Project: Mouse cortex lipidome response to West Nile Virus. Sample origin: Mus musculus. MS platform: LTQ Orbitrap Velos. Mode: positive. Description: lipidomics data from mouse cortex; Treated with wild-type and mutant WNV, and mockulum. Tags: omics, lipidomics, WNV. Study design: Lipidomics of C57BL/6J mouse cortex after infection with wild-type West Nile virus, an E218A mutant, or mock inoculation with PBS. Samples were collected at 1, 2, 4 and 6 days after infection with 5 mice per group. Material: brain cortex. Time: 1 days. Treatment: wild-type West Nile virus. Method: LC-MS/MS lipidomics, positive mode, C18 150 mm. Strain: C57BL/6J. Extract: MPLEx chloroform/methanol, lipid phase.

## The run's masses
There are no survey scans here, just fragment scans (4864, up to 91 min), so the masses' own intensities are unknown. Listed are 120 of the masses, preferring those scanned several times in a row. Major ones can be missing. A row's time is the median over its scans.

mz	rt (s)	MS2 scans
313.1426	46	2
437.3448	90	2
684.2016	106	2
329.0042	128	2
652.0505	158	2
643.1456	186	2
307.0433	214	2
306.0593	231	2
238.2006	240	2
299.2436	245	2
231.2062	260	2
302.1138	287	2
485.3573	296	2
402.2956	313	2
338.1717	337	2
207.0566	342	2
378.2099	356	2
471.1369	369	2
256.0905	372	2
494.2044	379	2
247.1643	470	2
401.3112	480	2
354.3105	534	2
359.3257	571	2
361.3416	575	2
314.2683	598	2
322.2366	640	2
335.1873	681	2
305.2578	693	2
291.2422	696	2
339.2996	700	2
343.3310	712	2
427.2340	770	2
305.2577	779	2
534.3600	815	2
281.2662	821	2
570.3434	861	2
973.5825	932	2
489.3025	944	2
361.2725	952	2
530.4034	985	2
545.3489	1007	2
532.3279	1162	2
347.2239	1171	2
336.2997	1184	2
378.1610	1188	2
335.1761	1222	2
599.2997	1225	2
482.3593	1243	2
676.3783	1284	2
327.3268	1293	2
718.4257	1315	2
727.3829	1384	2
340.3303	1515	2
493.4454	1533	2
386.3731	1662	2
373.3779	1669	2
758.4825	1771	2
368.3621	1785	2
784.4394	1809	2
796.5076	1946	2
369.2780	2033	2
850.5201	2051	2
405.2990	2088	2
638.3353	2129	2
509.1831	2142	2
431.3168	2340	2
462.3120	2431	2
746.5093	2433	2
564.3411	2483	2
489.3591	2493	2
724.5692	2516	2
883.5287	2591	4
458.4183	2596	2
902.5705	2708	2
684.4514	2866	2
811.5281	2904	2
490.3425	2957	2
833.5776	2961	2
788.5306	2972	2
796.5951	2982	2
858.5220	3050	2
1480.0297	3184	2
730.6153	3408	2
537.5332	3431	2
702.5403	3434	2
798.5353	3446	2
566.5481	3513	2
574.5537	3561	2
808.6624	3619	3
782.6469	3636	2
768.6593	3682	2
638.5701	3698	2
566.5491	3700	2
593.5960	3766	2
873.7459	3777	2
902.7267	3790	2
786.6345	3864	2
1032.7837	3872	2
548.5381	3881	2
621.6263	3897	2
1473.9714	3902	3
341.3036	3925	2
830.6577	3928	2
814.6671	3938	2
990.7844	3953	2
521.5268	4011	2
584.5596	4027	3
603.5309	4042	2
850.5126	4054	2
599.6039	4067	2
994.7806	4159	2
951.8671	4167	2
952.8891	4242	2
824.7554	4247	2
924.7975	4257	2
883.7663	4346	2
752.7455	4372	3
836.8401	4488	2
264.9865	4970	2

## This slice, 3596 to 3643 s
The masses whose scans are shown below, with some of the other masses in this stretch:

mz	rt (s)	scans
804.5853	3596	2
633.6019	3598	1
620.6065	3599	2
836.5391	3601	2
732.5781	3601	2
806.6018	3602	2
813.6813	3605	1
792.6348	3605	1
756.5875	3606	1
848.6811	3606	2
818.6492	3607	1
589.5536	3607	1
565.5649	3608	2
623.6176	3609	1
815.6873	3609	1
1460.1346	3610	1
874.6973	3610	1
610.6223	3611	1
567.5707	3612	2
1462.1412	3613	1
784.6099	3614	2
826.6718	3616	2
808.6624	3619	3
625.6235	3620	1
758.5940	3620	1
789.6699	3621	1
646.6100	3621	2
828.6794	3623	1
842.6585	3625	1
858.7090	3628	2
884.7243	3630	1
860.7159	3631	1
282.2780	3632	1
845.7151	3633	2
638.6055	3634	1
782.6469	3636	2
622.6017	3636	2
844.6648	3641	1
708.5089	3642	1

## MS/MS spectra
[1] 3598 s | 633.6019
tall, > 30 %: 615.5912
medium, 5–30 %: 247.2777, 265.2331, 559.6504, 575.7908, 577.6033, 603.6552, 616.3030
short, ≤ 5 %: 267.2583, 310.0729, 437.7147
Ranked ion formulas (unconfirmed): C39H77N4O2+ 0.10. Mass differences fit H2O to 615.5912.

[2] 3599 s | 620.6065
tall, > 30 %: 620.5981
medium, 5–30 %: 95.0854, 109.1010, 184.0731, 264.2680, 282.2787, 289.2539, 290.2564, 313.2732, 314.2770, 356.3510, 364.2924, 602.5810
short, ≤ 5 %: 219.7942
Fragments with one fitting formula: 109.1010 C8H13+, 95.0854 C7H11+.

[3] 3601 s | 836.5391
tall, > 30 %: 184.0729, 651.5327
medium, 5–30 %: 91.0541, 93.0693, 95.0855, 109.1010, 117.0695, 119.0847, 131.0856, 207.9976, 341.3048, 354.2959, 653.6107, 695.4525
Fragments are those of a phosphatidylserine. Mass fits PS 40:6, C46H78NO10P, as [M+H]+. Only the total of carbons and double bonds is known.
Peak formulas, by exact mass: 91.0541: C7H7+; 93.0693: C7H9+; 95.0855: C7H11+; 109.1010: C8H13+; 117.0695: C9H9+; 119.0847: C9H11+; 131.0856: C10H11+; 341.3048: C21H41O3+; 653.6107: C44H79NO2+•; 695.4525: C38H66NO8P+•

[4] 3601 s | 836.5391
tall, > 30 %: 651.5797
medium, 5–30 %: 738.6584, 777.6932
The ion is C46H79NO10P+. This scan alone may not settle the call.

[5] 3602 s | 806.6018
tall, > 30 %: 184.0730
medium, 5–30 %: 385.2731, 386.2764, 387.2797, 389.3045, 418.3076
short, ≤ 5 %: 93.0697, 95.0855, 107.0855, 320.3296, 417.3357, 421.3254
Tentative composition C47H85NO7P+.
Peak formulas, by exact mass: 93.0697: C7H9+; 95.0855: C7H11+; 107.0855: C8H11+; 184.0730: C5H15NO4P+; 320.3296: C22H42N+; 385.2731: C25H37O3+; 389.3045: C25H41O3+; 417.3357: C27H45O3+; 418.3076: C22H45NO4P+

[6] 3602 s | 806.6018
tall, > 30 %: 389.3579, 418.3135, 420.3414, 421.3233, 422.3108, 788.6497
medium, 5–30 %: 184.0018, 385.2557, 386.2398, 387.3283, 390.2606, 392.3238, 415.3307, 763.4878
Tentative composition C47H85NO7P+. This scan alone may not settle the call.

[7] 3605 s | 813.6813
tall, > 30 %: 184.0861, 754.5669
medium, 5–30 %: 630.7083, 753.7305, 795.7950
Tentative composition C47H94N2O6P+. This scan alone may not settle the call. Some main peaks are unassigned, so the spectrum may be mixed.

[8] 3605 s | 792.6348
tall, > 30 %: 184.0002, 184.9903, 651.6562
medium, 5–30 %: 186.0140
Tentative composition C44H89NO8P+. What was isolated is the M+2 isotope of that ion.

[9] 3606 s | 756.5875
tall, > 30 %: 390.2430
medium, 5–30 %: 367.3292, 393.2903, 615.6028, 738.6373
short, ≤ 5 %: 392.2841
Tentative composition C43H83NO7P+. This scan alone may not settle the call.

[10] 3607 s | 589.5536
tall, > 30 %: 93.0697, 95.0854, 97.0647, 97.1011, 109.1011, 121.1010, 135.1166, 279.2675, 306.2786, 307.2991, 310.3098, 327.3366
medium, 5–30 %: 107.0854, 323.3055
Tentative composition C39H73O3+.
Peak formulas, by exact mass: 93.0697: C7H9+; 95.0854: C7H11+; 97.0647: C6H9O+; 97.1011: C7H13+; 107.0854: C8H11+; 109.1011: C8H13+; 121.1010: C9H13+; 135.1166: C10H15+; 279.2675: C19H35O+; 307.2991: C21H39O+

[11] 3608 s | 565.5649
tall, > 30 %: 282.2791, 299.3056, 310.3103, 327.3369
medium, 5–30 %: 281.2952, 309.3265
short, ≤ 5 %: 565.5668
Likely N-[2-(hexadecanoylamino)ethyl]octadecanamide, CCCCCCCCCCCCCCCCCC(=O)NCCNC(=O)CCCCCCCCCCCCCCC or a close isomer (C36H72N2O2, [M+H]+). Likely class: Fatty Acyls.
Peak formulas, by exact mass: 281.2952: C18H37N2+; 282.2791: C18H36NO+; 299.3056: C18H39N2O+; 309.3265: C20H41N2+; 310.3103: C20H40NO+; 327.3369: C20H43N2O+; 565.5668: C36H73N2O2+ (precursor)

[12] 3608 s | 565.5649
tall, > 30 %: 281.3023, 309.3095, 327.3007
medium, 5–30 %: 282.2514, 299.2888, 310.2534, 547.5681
The ion is C36H73N2O2+. This scan alone may not settle the call. Some main peaks are unassigned, so the spectrum may be mixed.

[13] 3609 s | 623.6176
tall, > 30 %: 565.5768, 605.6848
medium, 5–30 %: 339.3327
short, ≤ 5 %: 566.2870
Likely inorganic or metal-containing ion. This scan alone may not settle the call.

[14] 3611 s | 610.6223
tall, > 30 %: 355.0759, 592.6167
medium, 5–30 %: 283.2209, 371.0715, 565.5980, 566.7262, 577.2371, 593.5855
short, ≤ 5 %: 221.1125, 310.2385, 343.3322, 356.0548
Likely siloxane background ion. This scan alone may not settle the call.

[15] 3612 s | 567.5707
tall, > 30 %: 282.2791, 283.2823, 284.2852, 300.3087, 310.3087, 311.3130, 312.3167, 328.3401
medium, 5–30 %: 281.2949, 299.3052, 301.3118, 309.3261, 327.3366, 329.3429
The ion is C36H73N2O2+. What was isolated is the M+2 isotope of that ion.

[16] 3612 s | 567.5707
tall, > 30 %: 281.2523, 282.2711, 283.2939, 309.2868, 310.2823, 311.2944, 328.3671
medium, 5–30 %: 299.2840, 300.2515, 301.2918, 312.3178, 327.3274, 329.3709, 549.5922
Tentative composition C36H73N2O2+. What was isolated is the M+2 isotope of that ion.

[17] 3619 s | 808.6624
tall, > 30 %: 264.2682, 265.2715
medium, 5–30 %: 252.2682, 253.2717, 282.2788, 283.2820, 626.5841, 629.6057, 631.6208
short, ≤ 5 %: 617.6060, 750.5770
[M+H]+ of HexCer 18:1;O2/24:2, C48H89NO8 (rule-based lipid annotation).
Peak formulas, by exact mass: 252.2682: C17H34N+; 264.2682: C18H34N+; 282.2788: C18H36NO+; 629.6057: C39H81O5+

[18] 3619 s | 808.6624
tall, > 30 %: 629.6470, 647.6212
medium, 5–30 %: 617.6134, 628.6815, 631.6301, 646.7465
A weak lead: HexCer 42:3;O2, C48H89NO8, [M+H]+. This scan alone may not settle the call.

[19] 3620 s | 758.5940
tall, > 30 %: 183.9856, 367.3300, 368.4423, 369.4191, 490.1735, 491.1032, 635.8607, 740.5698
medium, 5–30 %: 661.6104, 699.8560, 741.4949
Tentative composition C43H83NO7P+. What was isolated is the M+2 isotope of that ion.

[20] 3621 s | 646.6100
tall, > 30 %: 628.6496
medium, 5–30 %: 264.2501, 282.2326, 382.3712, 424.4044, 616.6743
The ion is C42H80NO3+. This scan alone may not settle the call. Some main peaks are unassigned, so the spectrum may be mixed.

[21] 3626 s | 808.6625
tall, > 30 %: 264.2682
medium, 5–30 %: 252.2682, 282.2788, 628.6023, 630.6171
HexCer 18:1;O2/24:2, C48H89NO8, [M+H]+; hexosylceramide by its class-specific fragments.
Peak formulas, by exact mass: 252.2682: C17H34N+; 264.2682: C18H34N+; 282.2788: C18H36NO+; 628.6023: C42H78NO2+; 630.6171: C42H80NO2+

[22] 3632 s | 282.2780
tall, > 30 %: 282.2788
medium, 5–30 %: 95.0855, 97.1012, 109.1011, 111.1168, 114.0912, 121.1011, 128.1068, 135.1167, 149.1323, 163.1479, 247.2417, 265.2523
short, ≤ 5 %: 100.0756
A weak lead: FA 18:1 amide, C18H35NO, [M+H]+.
Peak formulas, by exact mass: 95.0855: C7H11+; 97.1012: C7H13+; 100.0756: C5H10NO+; 109.1011: C8H13+; 111.1168: C8H15+; 114.0912: C6H12NO+; 121.1011: C9H13+; 128.1068: C7H14NO+; 135.1167: C10H15+; 149.1323: C11H17+; 247.2417: C18H31+ (H2O + NH3 lost); 265.2523: C18H33O+ (NH3 lost); 282.2788: C18H36NO+ (precursor)

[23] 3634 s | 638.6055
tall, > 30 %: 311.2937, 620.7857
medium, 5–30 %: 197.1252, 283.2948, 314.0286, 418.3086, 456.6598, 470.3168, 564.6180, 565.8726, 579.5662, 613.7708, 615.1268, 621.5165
Tentative composition C40H80NO4+.

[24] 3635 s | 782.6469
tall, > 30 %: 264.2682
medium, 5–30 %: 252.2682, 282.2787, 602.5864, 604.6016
Level 3: HexCer 18:1;O2/22:1 | C46H87NO8 | [M+H]+. Double-bond positions are not determined.
Peak formulas, by exact mass: 252.2682: C17H34N+; 264.2682: C18H34N+; 282.2787: C18H36NO+; 602.5864: C40H76NO2+; 604.6016: C40H78NO2+

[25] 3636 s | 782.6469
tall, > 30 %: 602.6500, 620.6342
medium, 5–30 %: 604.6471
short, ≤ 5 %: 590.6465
The ion is C46H88NO8+. This scan alone may not settle the call.

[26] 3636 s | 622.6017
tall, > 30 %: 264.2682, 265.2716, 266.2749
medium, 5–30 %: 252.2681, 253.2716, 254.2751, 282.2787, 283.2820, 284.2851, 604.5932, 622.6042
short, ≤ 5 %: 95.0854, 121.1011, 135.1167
Likely inorganic or metal-containing ion. This scan alone may not settle the call.

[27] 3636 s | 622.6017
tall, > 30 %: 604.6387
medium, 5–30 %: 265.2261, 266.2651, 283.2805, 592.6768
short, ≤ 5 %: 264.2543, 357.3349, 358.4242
Likely inorganic or metal-containing ion. This scan alone may not settle the call.

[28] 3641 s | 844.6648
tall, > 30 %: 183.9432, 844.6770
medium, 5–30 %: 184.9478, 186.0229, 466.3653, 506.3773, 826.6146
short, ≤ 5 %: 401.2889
Tentative composition C48H93NO8P+. What was isolated is the M+2 isotope of that ion.

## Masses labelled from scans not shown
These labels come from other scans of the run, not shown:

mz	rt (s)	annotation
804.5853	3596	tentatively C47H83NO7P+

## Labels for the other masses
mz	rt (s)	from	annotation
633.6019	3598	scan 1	unknown
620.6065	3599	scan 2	unknown
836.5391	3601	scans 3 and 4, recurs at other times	PS 40:6, C46H78NO10P [M+H]+ (perhaps background, or a peak's tail)
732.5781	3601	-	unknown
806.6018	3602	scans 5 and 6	tentatively C47H85NO7P+
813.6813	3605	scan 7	tentatively C47H94N2O6P+ (the spectrum may be mixed)
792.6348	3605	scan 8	perhaps an isotope peak of C44H89NO8P+
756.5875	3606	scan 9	tentatively C43H83NO7P+
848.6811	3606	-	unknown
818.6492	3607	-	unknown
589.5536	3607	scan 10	tentatively C39H73O3+
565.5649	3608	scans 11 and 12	likely N-[2-(hexadecanoylamino)ethyl]octadecanamide or an isomer, C36H72N2O2 [M+H]+, usually a lab contaminant
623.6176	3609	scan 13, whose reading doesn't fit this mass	unknown
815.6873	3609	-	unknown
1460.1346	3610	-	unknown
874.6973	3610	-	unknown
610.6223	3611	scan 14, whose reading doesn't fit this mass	unknown
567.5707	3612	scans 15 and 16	perhaps an isotope peak of C36H73N2O2+
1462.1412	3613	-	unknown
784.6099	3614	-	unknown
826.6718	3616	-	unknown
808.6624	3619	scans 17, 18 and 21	HexCer 18:1;O2/24:2, C48H89NO8 [M+H]+
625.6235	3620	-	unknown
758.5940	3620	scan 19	perhaps an isotope peak of C43H83NO7P+
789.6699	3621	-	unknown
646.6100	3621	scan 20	probably C42H80NO3+ (the spectrum may be mixed)
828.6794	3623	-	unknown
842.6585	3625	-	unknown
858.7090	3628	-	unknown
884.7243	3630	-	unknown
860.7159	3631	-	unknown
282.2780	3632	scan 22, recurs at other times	tentatively FA 18:1 amide, C18H35NO [M+H]+, usually a lab contaminant (perhaps background, or a peak's tail)
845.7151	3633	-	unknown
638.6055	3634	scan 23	tentatively C40H80NO4+
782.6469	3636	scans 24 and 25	HexCer 18:1;O2/22:1, C46H87NO8 [M+H]+
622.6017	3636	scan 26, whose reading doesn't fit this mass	unknown
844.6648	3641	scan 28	perhaps an isotope peak of C48H93NO8P+
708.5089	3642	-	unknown